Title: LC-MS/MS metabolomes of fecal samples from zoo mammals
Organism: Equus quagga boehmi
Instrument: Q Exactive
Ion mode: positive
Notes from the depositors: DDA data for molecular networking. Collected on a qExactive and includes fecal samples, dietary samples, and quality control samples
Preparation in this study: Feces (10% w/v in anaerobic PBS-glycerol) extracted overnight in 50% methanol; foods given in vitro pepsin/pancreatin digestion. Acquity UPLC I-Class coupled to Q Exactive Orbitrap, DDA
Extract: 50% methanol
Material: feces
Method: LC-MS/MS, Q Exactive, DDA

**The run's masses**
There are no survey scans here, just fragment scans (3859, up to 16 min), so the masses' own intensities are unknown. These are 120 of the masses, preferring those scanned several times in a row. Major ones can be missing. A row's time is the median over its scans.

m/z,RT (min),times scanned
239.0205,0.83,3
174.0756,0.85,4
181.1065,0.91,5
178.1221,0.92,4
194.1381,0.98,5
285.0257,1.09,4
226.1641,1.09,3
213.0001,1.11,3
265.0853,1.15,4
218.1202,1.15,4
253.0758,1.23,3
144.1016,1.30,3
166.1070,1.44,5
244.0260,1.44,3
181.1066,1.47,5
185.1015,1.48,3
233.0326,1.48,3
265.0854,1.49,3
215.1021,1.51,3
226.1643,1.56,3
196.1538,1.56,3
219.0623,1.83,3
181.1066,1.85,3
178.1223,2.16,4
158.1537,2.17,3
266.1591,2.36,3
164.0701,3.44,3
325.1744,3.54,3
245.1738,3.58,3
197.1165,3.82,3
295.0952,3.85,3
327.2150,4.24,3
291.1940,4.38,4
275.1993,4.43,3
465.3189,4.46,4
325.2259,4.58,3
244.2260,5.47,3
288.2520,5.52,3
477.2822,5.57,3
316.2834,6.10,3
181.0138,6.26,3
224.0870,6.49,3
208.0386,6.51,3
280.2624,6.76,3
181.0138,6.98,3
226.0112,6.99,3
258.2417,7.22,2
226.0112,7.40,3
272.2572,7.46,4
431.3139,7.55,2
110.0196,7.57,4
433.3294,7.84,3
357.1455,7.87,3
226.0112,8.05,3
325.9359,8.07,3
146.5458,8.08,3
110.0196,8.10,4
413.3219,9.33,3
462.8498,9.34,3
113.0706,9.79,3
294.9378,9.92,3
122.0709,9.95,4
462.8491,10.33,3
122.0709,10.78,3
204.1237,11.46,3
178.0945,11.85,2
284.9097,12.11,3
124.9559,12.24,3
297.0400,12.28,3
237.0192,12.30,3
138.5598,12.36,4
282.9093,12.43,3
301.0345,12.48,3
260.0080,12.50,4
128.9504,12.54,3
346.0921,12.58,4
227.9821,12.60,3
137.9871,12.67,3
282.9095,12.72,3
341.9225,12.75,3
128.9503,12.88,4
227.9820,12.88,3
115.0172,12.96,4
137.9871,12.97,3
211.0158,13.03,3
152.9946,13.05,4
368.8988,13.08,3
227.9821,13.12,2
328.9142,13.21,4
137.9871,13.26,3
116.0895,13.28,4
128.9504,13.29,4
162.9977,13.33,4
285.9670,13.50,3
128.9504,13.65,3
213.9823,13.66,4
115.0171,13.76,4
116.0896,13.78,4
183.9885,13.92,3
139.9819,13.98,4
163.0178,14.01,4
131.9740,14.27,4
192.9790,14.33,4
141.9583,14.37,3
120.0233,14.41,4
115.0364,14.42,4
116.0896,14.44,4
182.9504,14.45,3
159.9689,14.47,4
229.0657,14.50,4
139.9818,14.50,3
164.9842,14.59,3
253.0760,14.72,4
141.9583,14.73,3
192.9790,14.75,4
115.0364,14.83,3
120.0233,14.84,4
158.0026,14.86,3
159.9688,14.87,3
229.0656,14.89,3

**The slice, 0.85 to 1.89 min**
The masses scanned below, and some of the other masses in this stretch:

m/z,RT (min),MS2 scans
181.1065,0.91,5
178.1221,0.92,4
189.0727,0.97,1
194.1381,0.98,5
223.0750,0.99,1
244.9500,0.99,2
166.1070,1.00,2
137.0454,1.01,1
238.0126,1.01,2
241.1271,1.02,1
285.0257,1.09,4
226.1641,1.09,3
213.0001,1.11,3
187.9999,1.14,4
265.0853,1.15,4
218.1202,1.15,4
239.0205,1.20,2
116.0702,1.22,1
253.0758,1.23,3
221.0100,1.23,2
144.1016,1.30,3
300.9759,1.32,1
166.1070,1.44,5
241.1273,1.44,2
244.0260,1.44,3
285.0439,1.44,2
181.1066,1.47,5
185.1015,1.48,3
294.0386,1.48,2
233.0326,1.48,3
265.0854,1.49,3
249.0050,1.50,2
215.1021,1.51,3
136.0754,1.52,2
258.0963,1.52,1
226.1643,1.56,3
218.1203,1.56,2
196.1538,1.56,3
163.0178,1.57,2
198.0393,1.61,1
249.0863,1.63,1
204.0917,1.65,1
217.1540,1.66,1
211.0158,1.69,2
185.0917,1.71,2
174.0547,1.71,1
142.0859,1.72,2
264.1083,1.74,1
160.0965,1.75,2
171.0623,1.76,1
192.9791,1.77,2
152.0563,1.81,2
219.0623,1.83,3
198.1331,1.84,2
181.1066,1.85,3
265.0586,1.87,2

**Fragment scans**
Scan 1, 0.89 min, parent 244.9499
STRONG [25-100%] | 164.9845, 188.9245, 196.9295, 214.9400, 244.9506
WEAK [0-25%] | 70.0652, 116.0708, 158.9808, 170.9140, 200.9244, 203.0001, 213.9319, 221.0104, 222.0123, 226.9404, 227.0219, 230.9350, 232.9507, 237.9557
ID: Likely inorganic or metal-containing ion.

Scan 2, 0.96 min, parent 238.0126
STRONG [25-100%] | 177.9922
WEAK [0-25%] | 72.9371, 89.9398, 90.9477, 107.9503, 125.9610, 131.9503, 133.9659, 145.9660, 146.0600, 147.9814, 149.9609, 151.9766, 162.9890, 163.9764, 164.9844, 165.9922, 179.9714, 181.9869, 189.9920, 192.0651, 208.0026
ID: Likely inorganic or metal-containing ion.

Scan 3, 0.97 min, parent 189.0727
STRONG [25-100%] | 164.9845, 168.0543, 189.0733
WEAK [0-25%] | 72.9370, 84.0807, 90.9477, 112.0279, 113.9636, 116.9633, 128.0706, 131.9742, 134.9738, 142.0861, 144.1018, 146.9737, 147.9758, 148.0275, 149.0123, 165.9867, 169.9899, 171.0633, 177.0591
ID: Composition C6H14NaO5+; not identified further. This ion alone may not settle the call. Some main peaks are unassigned, so the spectrum may be mixed.

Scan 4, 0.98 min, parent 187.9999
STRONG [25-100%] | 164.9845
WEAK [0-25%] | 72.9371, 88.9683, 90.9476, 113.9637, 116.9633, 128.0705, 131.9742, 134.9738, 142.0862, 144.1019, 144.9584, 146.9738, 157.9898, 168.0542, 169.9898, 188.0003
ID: Likely inorganic or metal-containing ion.

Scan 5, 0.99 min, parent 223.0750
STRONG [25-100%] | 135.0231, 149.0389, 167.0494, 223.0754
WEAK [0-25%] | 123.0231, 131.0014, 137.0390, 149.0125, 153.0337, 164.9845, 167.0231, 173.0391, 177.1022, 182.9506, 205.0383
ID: Tentative composition C10H16NaO2S+. This ion alone may not settle the call.
Fragment ions:
  123.0231: C5H8NaS+ (loss of C5H8O2)
  135.0231: C6H8NaS+ (loss of C4H8O2)
  137.0390: C6H10NaS+ (loss of C4H6O2)
  149.0389: C7H10NaS+ (loss of C3H6O2)
  153.0337: C6H10NaOS+ (loss of C4H6O)
  167.0494: C7H12NaOS+ (loss of C3H4O)
  223.0754: precursor

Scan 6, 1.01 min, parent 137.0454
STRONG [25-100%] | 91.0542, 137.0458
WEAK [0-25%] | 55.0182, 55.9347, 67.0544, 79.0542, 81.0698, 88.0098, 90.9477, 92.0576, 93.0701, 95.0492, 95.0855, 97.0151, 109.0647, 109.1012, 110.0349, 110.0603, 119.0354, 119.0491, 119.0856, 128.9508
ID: Composition C5H5N4O+; not identified further.

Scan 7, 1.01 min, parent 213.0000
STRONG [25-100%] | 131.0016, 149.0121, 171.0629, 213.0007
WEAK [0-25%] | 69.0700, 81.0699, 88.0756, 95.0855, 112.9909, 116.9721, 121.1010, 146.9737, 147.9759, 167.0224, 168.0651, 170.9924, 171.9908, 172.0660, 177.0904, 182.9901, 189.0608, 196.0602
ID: Mass differences fit CH2O to 182.9901.

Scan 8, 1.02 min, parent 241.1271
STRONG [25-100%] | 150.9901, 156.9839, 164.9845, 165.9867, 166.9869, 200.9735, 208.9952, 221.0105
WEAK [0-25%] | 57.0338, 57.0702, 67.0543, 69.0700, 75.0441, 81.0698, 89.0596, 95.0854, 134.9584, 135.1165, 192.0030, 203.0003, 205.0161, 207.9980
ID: C9H21O7+; most likely C9H20O7 as [M+H]+. No structure assigned. Some main peaks are unassigned, so the spectrum may be mixed.

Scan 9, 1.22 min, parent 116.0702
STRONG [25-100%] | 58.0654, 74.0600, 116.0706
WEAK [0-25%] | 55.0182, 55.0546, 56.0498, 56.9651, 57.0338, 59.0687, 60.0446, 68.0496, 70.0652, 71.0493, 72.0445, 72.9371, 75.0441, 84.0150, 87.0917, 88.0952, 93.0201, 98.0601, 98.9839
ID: Composition C5H10NO2+; not identified further.
Fragment ions:
  55.0182: C3H3O+ (loss of C2H7NO)
  55.0546: C4H7+ (loss of CH3NO2)
  56.0498: C3H6N+ (loss of C2H4O2)
  57.0338: C3H5O+ (loss of C2H5NO)
  58.0654: C3H8N+ (loss of C2H2O2)
  60.0446: C2H6NO+ (loss of C3H4O)
  68.0496: C4H6N+ (loss of CH4O2)
  70.0652: C4H8N+ (loss of CH2O2)
  71.0493: C4H7O+ (loss of CH3NO)
  72.0445: C3H6NO+ (loss of C2H4O)
  74.0600: C3H8NO+ (loss of C2H2O)
  75.0441: C3H7O2+ (loss of C2H3N)
  98.0601: C5H8NO+ (loss of H2O)
  116.0706: precursor

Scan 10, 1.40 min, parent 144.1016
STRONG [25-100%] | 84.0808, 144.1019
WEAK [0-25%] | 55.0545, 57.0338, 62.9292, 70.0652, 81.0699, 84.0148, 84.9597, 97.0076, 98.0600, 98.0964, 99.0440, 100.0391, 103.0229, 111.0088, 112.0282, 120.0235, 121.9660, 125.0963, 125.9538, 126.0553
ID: Composition C7H14NO2+; not identified further.
Fragment ions:
  84.0808: C5H10N+ (loss of C2H4O2)
  98.0600: C5H8NO+ (loss of C2H6O)
  98.0964: C6H12N+ (loss of CH2O2)
  144.1019: precursor

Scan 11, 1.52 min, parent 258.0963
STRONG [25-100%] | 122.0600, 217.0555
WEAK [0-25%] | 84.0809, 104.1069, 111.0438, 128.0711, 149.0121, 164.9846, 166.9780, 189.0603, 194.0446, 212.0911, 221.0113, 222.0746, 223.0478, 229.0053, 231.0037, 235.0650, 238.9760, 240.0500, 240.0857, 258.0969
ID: Tentative composition C11H16NO6+.

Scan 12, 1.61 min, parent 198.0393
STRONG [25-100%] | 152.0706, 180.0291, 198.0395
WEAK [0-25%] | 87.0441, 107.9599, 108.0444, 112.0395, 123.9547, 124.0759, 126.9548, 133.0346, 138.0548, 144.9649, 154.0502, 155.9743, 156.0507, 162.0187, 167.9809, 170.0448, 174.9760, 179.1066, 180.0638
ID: C8H8NO5+; most likely C8H7NO5 as [M+H]+. No structure assigned.
Structure candidates for C8H7NO5 [M+H]+, most likely first:
  2-amino-5-hydroxybenzene-1,3-dicarboxylic acid, Nc1c(C(=O)O)cc(O)cc1C(=O)O 16%
  Ichiba acid, Cc1ncc(C(=O)O)c(C(=O)O)c1O 5%
  none of these 79%
Fragment ions:
  108.0444: C6H6NO+ (loss of C2H2O4)
  112.0395: C5H6NO2+ (loss of C3H2O3)
  154.0502: C7H8NO3+ (loss of CO2)
  170.0448: C7H8NO4+ (loss of CO)
  180.0291: C8H6NO4+ (loss of H2O)
  198.0395: precursor

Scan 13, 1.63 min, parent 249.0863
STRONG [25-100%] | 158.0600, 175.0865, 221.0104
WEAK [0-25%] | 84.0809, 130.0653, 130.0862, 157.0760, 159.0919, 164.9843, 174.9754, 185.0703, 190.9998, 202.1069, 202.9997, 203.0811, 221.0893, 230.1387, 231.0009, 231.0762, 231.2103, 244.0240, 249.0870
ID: Tentative composition C12H13N2O4+.
Fragment ions:
  130.0653: C9H8N+ (loss of C3H5NO4)
  157.0760: C10H9N2+ (loss of C2H4O4)
  158.0600: C10H8NO+ (loss of C2H5NO3)
  159.0919: C10H11N2+ (loss of C2H2O4)
  175.0865: C10H11N2O+ (loss of C2H2O3)
  231.0762: C12H11N2O3+ (loss of H2O)
  249.0870: precursor

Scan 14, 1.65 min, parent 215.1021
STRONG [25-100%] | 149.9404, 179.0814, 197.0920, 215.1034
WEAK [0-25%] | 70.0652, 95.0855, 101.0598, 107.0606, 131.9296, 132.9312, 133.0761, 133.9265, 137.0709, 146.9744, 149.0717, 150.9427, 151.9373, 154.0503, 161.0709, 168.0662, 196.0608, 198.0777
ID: C9H15N2O4+; most likely C9H14N2O4 as [M+H]+. No structure assigned.
Fragment ions:
  70.0652: C4H8N+ (loss of C5H7NO4)
  95.0855: C7H11+ (loss of C2H4N2O4)
  101.0598: C5H9O2+ (loss of C4H6N2O2)
  107.0606: C6H7N2+ (loss of C3H8O4)
  133.0761: C8H9N2+
  137.0709: C7H9N2O+ (loss of C2H6O3)
  149.0717: C8H9N2O+
  154.0503: C7H8NO3+ (loss of C2H7NO)
  161.0709: C9H9N2O+ (loss of 3 H2O)
  168.0662: C8H10NO3+ (loss of CH5NO)
  179.0814: C9H11N2O2+ (loss of 2 H2O)
  197.0920: C9H13N2O3+ (loss of H2O)
  215.1034: precursor

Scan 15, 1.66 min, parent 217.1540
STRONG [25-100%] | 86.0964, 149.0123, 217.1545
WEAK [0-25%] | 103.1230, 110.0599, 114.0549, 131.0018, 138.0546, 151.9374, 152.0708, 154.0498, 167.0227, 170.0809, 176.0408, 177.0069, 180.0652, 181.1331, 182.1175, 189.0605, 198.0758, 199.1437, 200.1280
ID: Tentative composition C10H21N2O3+.
Fragment ions:
  86.0964: C5H12N+ (loss of C5H9NO3)
  103.1230: C5H15N2+ (loss of C5H6O3)
  110.0599: C6H8NO+
  114.0549: C5H8NO2+ (loss of C5H13NO)
  181.1331: C10H17N2O+ (loss of 2 H2O)
  182.1175: C10H16NO2+ (loss of H2O + NH3)
  199.1437: C10H19N2O2+ (loss of H2O)
  200.1280: C10H18NO3+ (loss of NH3)
  217.1545: precursor

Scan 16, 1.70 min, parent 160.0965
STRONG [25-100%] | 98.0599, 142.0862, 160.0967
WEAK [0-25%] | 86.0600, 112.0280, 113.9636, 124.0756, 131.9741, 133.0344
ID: C7H14NO3+; most likely C7H13NO3 as [M+H]+. No structure assigned. Likely class: Pyrrolidines.
Structure candidates for C7H13NO3 [M+H]+, most likely first:
  1-(2,3-dihydroxypropyl)pyrrolidin-2-one, O=C1CCCN1CC(O)CO (in silico) 17%
  none of these 83%
Fragment ions:
  86.0600: C4H8NO+ (loss of C3H6O2)
  98.0599: C5H8NO+ (loss of C2H6O2)
  124.0756: C7H10NO+ (loss of 2 H2O)
  142.0862: C7H12NO2+ (loss of H2O)
  160.0967: precursor

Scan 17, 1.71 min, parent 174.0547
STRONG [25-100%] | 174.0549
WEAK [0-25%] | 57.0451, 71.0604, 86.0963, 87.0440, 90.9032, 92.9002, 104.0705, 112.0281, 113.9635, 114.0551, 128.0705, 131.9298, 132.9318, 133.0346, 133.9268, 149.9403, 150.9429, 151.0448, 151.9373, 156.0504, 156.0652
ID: By mass alone: 71.0604 C3H7N2+, 57.0451 C2H5N2+.

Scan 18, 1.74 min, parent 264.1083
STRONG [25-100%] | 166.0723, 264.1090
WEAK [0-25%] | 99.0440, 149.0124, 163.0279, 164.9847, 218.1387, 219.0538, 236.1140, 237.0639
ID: Mass differences fit CO to 236.1140. By mass alone: 166.0723 C6H8N5O+. Tentative formulas, best first: C11H14N5O3+ 0.47.

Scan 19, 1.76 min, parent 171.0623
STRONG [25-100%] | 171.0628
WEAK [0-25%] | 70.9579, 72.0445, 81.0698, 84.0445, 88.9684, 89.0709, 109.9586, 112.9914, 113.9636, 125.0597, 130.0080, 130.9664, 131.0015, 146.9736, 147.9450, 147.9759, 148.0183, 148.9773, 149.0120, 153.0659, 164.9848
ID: Tentative composition C6H12NaO4+. This ion alone may not settle the call.

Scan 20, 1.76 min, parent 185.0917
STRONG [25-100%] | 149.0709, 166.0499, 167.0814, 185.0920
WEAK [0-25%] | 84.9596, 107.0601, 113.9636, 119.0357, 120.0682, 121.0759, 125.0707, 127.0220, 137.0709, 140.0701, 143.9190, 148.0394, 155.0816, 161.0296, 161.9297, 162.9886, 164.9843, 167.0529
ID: C8H13N2O3+; most likely C8H12N2O3 as [M+H]+. No structure assigned.
Fragment ions:
  107.0601: C6H7N2+ (loss of C2H6O3)
  119.0357: C7H5NO+•
  121.0759: C7H9N2+ (loss of CH2O2 + H2O)
  137.0709: C7H9N2O+ (loss of CH4O2)
  140.0701: C7H10NO2+ (loss of CH3NO)
  149.0709: C8H9N2O+ (loss of 2 H2O)
  155.0816: C7H11N2O2+ (loss of CH2O)
  167.0814: C8H11N2O2+ (loss of H2O)
  185.0920: precursor

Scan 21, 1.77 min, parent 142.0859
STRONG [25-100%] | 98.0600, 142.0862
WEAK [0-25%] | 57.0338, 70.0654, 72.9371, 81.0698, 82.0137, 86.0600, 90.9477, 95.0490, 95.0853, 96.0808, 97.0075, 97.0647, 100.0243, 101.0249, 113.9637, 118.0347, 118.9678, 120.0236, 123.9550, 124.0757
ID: Tentative composition C7H12NO2+.
Fragment ions:
  57.0338: C3H5O+ (loss of C4H7NO)
  70.0654: C4H8N+ (loss of C3H4O2)
  81.0698: C6H9+ (loss of CH3NO2)
  86.0600: C4H8NO+ (loss of C3H4O)
  95.0490: C6H7O+ (loss of CH5NO)
  96.0808: C6H10N+ (loss of CH2O2)
  97.0647: C6H9O+ (loss of CH3NO)
  98.0600: C5H8NO+ (loss of C2H4O)
  124.0757: C7H10NO+ (loss of H2O)
  142.0862: precursor

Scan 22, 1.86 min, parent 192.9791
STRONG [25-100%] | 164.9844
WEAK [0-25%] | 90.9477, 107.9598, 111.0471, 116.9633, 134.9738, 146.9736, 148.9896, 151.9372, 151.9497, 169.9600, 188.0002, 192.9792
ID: Likely inorganic or metal-containing ion.

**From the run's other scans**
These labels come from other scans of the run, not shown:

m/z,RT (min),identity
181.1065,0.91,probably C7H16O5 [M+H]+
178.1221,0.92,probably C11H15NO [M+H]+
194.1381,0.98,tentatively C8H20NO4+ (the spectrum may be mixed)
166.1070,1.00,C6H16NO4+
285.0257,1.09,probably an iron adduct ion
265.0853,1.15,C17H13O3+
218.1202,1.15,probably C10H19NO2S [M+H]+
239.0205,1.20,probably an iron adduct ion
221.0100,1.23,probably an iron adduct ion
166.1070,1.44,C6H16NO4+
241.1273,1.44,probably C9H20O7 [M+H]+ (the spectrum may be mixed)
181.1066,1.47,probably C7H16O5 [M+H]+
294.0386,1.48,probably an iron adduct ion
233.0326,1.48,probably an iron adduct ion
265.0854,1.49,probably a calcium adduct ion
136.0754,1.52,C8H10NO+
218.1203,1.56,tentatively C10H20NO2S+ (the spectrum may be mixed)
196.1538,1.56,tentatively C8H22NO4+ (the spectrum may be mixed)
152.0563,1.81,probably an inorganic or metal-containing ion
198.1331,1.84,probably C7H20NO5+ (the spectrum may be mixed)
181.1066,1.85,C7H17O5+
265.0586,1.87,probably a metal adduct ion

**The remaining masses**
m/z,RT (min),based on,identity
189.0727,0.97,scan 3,probably C6H14NaO5+ (the spectrum may be mixed)
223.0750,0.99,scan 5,tentatively C10H16NaO2S+
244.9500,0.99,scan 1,probably an inorganic or metal-containing ion
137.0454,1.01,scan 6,probably C5H5N4O+
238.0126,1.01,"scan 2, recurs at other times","probably an inorganic or metal-containing ion (perhaps background, or a peak's tail)"
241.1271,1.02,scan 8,probably C9H20O7 [M+H]+ (the spectrum may be mixed)
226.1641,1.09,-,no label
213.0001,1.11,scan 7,no label
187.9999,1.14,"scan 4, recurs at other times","probably an inorganic or metal-containing ion (perhaps background, or a peak's tail)"
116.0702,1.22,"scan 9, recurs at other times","C5H10NO2+ (perhaps background, or a peak's tail)"
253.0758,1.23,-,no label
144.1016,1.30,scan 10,C7H14NO2+
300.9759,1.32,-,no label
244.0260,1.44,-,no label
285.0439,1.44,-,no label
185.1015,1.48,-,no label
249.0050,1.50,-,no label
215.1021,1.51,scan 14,probably C9H14N2O4 [M+H]+
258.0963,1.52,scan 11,tentatively C11H16NO6+
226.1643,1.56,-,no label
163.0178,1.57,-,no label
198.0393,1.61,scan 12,probably C8H7NO5 [M+H]+
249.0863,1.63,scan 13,tentatively C12H13N2O4+
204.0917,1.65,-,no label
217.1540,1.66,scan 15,tentatively C10H21N2O3+
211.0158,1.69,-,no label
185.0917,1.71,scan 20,probably C8H12N2O3 [M+H]+
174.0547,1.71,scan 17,no label
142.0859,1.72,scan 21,tentatively C7H12NO2+
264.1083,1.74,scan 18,no label
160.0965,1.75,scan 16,probably C7H13NO3 [M+H]+
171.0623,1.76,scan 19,tentatively C6H12NaO4+
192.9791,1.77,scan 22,probably an inorganic or metal-containing ion
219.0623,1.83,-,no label